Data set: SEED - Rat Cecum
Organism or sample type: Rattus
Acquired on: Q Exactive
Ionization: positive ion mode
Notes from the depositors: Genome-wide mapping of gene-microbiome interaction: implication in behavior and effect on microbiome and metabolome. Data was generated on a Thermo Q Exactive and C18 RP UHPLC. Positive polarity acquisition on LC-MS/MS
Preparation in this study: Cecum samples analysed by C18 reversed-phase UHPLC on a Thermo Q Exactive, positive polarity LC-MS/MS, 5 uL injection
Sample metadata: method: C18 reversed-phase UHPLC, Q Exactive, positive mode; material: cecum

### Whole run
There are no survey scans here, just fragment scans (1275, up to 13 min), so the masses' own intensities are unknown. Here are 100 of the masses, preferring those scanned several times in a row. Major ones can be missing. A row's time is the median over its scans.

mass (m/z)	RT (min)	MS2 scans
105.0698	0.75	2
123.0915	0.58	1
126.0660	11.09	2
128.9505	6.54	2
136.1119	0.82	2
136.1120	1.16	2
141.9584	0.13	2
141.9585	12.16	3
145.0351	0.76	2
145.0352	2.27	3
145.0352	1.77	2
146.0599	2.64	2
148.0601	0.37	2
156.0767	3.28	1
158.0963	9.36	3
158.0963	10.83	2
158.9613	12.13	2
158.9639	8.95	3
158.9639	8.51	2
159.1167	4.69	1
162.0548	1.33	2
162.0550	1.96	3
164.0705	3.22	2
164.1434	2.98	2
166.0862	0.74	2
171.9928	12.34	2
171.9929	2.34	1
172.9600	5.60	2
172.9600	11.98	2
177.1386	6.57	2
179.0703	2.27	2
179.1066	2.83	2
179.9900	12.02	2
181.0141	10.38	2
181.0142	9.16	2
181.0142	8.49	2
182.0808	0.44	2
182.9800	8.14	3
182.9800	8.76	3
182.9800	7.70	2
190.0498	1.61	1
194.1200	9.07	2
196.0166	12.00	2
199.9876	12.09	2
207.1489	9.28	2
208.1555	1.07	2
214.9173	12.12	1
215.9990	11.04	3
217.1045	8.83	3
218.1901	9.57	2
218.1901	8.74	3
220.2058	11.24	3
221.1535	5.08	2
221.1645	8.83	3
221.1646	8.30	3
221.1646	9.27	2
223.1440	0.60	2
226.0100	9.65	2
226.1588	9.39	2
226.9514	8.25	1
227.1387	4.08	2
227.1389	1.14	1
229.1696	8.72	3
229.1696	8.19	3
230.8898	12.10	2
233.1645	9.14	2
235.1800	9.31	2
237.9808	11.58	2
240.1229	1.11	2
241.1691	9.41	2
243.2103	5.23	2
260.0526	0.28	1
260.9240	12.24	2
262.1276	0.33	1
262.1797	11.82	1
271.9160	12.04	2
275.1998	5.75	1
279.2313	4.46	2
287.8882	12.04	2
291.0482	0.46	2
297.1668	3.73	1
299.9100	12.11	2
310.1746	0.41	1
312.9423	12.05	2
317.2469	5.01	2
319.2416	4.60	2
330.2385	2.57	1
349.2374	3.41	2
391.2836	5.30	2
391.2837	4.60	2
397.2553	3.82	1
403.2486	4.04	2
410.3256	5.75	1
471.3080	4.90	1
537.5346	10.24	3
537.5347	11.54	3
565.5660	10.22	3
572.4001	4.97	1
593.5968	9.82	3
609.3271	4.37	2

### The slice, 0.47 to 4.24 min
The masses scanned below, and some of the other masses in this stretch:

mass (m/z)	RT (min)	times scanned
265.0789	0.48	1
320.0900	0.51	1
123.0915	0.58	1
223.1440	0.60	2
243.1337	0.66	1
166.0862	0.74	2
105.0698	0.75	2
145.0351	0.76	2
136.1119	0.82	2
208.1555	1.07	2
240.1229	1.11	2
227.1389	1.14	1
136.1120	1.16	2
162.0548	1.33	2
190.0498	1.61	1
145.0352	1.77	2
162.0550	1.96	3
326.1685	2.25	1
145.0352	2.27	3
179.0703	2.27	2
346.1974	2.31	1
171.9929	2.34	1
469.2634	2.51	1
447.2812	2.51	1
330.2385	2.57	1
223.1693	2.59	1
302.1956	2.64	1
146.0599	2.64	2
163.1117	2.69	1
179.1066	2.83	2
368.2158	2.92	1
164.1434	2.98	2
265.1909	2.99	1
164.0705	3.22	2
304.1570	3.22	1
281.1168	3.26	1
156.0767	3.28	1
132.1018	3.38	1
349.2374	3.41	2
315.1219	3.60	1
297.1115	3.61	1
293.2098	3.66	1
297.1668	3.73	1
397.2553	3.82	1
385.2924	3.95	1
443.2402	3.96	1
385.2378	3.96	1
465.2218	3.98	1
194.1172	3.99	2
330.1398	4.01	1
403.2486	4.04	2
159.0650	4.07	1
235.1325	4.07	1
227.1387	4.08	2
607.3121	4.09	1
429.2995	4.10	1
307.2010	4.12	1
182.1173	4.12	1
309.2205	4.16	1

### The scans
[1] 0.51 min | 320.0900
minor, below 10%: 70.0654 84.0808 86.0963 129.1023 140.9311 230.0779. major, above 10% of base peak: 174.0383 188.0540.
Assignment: Low-mass fragments fit 84.0808 C5H10N+, 70.0654 C4H8N+.

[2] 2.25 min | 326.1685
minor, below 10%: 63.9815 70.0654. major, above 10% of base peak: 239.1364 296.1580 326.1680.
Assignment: Tentative composition C13H25N3NaO5+.
Peak assignments:
m/z 326.1680 C13H25N3NaO5+ precursor
m/z 296.1580 C12H23N3NaO4+ (CH2O lost)
m/z 239.1364 C10H20N2NaO3+ (C3H5NO2 lost)
m/z 70.0654 C4H8N+

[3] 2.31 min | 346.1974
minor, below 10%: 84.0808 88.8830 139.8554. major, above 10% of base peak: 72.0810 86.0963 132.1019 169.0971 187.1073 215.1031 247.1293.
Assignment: [M+H]+ of C15H27N3O6; a weak lead is Val-Asp-Ile, CCC(C)C(NC(=O)C(CC(=O)O)NC(=O)C(N)C(C)C)C(=O)O or something close to it. Likely class: Polypeptides.
Chance of each structure for C15H27N3O6 [M+H]+:
0.15 Val-Asp-Ile, CCC(C)C(NC(=O)C(CC(=O)O)NC(=O)C(N)C(C)C)C(=O)O
0.06 Val-Asp-Leu, CC(C)CC(NC(=O)C(CC(=O)O)NC(=O)C(N)C(C)C)C(=O)O
0.79 something else
Peak assignments:
m/z 247.1293 C10H19N2O5+ (C5H9NO lost)
m/z 215.1031 C9H15N2O4+
m/z 187.1073 C8H15N2O3+
m/z 169.0971 C8H13N2O2+
m/z 132.1019 C6H14NO2+
m/z 86.0963 C5H12N+
m/z 84.0808 C5H10N+
m/z 72.0810 C4H10N+

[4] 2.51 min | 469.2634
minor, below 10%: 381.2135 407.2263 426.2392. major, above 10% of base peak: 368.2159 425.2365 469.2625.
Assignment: Likely formula C20H38N4O7 ([M+Na]+, ion C20H38N4NaO7+). This ion alone may not settle the call.
Peak assignments:
m/z 469.2625 C20H38N4NaO7+ precursor
m/z 425.2365 C18H34N4NaO6+ (C2H4O lost)
m/z 407.2263 C18H32N4NaO5+ (C2H6O2 lost)
m/z 381.2135 C18H29N4O5+
m/z 368.2159 C16H31N3NaO5+

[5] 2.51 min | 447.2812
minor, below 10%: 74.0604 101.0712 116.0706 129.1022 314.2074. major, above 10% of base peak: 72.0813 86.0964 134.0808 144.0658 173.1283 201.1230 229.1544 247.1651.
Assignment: Appears at about the same time as scan 4, and together they fit one molecule, C20H38N4O7, as [M+Na]+ there and [M+H]+ here. So this ion is probably C20H39N4O7+.
Peak assignments:
m/z 314.2074 C15H28N3O4+
m/z 247.1651 C11H23N2O4+
m/z 229.1544 C11H21N2O3+
m/z 201.1230 C9H17N2O3+
m/z 173.1283 C8H17N2O2+
m/z 144.0658 C6H10NO3+
m/z 134.0808 C5H12NO3+
m/z 129.1022 C6H13N2O+
m/z 116.0706 C5H10NO2+
m/z 101.0712 C4H9N2O+
m/z 86.0964 C5H12N+
m/z 74.0604 C3H8NO+
m/z 72.0813 C4H10N+

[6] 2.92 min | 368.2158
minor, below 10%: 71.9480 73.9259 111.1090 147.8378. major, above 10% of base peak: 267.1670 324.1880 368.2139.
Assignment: Likely formula C16H31N3O5 ([M+Na]+, ion C16H31N3NaO5+). Likely class: Polypeptides. A better scan would help confirm this.
Peak assignments:
m/z 368.2139 C16H31N3NaO5+ precursor
m/z 324.1880 C14H27N3NaO4+ (C2H4O lost)
m/z 267.1670 C12H24N2NaO3+

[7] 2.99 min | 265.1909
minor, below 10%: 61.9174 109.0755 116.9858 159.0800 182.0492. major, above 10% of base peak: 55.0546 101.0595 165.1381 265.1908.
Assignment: Tentative composition C15H25N2O2+.
Peak assignments:
m/z 265.1908 C15H25N2O2+ precursor
m/z 165.1381 C10H17N2+
m/z 109.0755 C6H9N2+
m/z 101.0595 C5H9O2+
m/z 55.0546 C4H7+

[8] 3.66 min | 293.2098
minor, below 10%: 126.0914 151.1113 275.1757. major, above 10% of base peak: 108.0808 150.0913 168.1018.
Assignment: Low-mass fragments fit 151.1113 C10H15O+.

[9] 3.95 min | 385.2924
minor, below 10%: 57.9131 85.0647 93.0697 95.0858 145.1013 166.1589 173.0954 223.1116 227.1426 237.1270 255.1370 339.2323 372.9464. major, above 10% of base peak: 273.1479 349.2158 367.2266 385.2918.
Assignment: Low-mass fragments fit 166.1589 C11H20N+, 145.1013 C11H13+, 95.0858 C7H11+, 93.0697 C7H9+, 85.0647 C5H9O+.

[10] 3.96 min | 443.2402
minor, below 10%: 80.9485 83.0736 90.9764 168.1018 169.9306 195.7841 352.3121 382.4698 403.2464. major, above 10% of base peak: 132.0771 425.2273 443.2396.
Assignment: Ion formula C24H36NaO6+; adduct and structure open. A better scan would help confirm this.

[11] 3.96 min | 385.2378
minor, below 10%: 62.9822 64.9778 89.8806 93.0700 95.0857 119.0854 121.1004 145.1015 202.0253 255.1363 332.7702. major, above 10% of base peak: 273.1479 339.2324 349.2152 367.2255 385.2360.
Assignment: Ion formula C24H33O4+; adduct and structure open. Likely class: Steroids and steroid derivatives.
Peak assignments:
m/z 385.2360 C24H33O4+ precursor
m/z 367.2255 C24H31O3+ (H2O lost)
m/z 349.2152 C24H29O2+ (2 H2O lost)
m/z 339.2324 C23H31O2+ (CH2O2 lost)
m/z 273.1479 C17H21O3+
m/z 202.0253 C11H6O4+•
m/z 145.1015 C11H13+
m/z 121.1004 C9H13+
m/z 119.0854 C9H11+
m/z 95.0857 C7H11+
m/z 93.0700 C7H9+

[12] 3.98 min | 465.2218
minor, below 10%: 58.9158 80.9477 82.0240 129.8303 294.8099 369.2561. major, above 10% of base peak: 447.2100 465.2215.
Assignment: Tentative formulas, best first: C26H38ClO3S+, score 0.21.

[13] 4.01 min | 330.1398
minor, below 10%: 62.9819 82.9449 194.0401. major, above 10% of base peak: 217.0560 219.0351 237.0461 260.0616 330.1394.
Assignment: Likely formula C6H8N2O3 ([2M+NH4]+, ion C12H20N5O6+). This ion alone may not settle the call.
Peak assignments:
m/z 330.1394 C12H20N5O6+ precursor
m/z 260.0616 C7H10N5O6+ (C5H10 lost)
m/z 219.0351 C5H7N4O6+
m/z 217.0560 C6H9N4O5+
m/z 194.0401 C4H8N3O6+

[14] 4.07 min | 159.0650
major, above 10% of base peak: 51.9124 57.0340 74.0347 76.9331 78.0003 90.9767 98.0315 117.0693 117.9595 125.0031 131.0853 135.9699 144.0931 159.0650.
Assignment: Tentative composition C7H11O4+. A better scan would help confirm this.

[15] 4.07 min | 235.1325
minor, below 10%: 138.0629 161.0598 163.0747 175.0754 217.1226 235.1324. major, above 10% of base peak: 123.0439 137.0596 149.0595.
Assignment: Ion formula C14H19O3+; adduct and structure open.
Peak assignments:
m/z 235.1324 C14H19O3+ precursor
m/z 217.1226 C14H17O2+ (H2O lost)
m/z 175.0754 C11H11O2+ (C3H8O lost)
m/z 163.0747 C10H11O2+ (C4H8O lost)
m/z 161.0598 C10H9O2+ (C4H10O lost)
m/z 149.0595 C9H9O2+ (C5H10O lost)
m/z 137.0596 C8H9O2+ (C6H10O lost)
m/z 123.0439 C7H7O2+

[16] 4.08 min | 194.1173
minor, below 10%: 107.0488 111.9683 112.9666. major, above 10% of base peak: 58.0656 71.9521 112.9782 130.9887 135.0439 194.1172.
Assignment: Likely formula C11H16NO2 ([M]+, ion C11H16NO2+).
Chance of each structure for C11H16NO2 [M]+:
0.48 (4-carboxyphenyl)methyl-trimethylazanium, C[N+](C)(C)Cc1ccc(C(=O)O)cc1
0.03 (3-carboxyphenyl)methyl-trimethylazanium, C[N+](C)(C)Cc1cccc(C(=O)O)c1
0.49 something else
Peak assignments:
m/z 194.1172 C11H16NO2+ precursor
m/z 135.0439 C8H7O2+ (C3H9N lost)
m/z 107.0488 C7H7O+ (C4H9NO lost)
m/z 58.0656 C3H8N+

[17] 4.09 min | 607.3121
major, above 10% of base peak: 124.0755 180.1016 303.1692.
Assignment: Tentative composition C33H43N4O7+. Likely class: Tetrapyrroles and derivatives.
Peak assignments:
m/z 303.1692 C17H23N2O3+
m/z 180.1016 C10H14NO2+
m/z 124.0755 C7H10NO+

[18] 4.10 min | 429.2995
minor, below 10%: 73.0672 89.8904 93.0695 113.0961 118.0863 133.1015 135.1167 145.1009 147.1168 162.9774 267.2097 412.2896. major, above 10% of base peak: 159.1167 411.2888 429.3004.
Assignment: Ion formula C27H41O4+; adduct and structure open.
Peak assignments:
m/z 429.3004 C27H41O4+ precursor
m/z 411.2888 C27H39O3+ (H2O lost)
m/z 267.2097 C20H27+
m/z 159.1167 C12H15+
m/z 147.1168 C11H15+
m/z 145.1009 C11H13+
m/z 135.1167 C10H15+
m/z 133.1015 C10H13+
m/z 113.0961 C7H13O+
m/z 93.0695 C7H9+

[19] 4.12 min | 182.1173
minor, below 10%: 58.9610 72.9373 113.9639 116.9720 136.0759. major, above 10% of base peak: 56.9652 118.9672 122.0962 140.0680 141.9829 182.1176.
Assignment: Likely formula C10H15NO2 ([M+H]+, ion C10H16NO2+).

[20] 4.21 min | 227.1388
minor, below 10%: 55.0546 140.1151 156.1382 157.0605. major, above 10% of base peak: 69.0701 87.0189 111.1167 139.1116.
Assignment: [M+H]+ of C11H18N2O3; best candidate, uncertain: pentobarbital, CCCC(C)C1(CC)C(=O)NC(=O)NC1=O. Likely class: Diazines.
Chance of each structure for C11H18N2O3 [M+H]+:
0.66 pentobarbital, CCCC(C)C1(CC)C(=O)NC(=O)NC1=O
0.20 Amobarbital, CCC1(CCC(C)C)C(=O)N=C(O)NC1=O
0.14 something else
Peak assignments:
m/z 157.0605 C6H9N2O3+ (C5H10 lost)
m/z 156.1382 C9H18NO+ (C2HNO2 lost)
m/z 139.1116 C9H15O+ (C2H4N2O2 lost)
m/z 111.1167 C8H15+
m/z 87.0189 C2H3N2O2+
m/z 69.0701 C5H9+
m/z 55.0546 C4H7+

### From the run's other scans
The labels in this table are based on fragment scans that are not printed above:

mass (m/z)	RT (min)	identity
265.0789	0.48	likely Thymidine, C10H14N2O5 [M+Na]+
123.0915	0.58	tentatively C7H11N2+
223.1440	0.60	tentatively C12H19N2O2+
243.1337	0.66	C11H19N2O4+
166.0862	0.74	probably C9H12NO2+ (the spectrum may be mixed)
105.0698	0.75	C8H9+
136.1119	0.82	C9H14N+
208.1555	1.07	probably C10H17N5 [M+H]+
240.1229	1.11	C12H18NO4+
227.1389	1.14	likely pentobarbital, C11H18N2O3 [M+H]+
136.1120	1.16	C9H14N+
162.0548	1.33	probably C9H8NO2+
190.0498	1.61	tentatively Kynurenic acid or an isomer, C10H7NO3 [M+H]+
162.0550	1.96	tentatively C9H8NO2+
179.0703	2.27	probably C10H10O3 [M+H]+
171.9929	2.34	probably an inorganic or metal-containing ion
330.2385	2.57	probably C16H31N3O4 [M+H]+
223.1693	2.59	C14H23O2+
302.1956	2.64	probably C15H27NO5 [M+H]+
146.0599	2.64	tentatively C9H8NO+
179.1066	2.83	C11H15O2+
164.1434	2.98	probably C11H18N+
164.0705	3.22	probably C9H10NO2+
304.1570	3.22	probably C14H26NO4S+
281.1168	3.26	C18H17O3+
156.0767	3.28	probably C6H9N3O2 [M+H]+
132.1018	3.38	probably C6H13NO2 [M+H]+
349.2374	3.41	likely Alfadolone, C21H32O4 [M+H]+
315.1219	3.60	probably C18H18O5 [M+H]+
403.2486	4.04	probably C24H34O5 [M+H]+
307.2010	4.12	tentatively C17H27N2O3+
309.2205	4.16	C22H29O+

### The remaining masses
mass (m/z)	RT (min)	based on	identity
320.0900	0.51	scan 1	not assigned
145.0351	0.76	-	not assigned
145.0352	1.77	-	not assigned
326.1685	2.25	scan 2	tentatively C13H25N3NaO5+
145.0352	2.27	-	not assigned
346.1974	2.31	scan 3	tentatively Val-Asp-Ile or an isomer, C15H27N3O6 [M+H]+
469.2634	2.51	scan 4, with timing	probably [M+Na]+ of the molecule that gives 447.2812 (C20H38N4O7)
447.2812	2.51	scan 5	probably C20H38N4O7 [M+H]+
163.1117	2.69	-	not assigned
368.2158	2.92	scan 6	probably C16H31N3O5 [M+Na]+
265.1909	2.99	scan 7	tentatively C15H25N2O2+
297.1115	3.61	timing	probably [M+H-H2O]+ of the molecule that gives 315.1219 (C18H18O5)
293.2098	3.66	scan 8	not assigned
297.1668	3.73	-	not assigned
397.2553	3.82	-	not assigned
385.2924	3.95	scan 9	not assigned
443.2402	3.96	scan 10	probably C24H36NaO6+
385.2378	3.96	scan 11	C24H33O4+
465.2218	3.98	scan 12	not assigned
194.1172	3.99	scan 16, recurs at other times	probably C11H16NO2 [M]+ (perhaps background, or a peak's tail)
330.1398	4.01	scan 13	probably C6H8N2O3 [2M+NH4]+
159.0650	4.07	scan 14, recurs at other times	tentatively C7H11O4+ (perhaps background, or a peak's tail)
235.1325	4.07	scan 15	C14H19O3+
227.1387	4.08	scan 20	tentatively pentobarbital, C11H18N2O3 [M+H]+
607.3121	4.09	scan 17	tentatively C33H43N4O7+
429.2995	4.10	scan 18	C27H41O4+
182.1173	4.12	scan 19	probably C10H15NO2 [M+H]+

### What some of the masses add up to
- At 2.51 min, 2 masses probably come from one molecule, C20H38N4O7: 447.2812 [M+H]+ and 469.2634 [M+Na]+.
- At 3.60 min, 2 masses probably come from one molecule, C18H18O5: 315.1219 [M+H]+ and 297.1115 [M+H-H2O]+.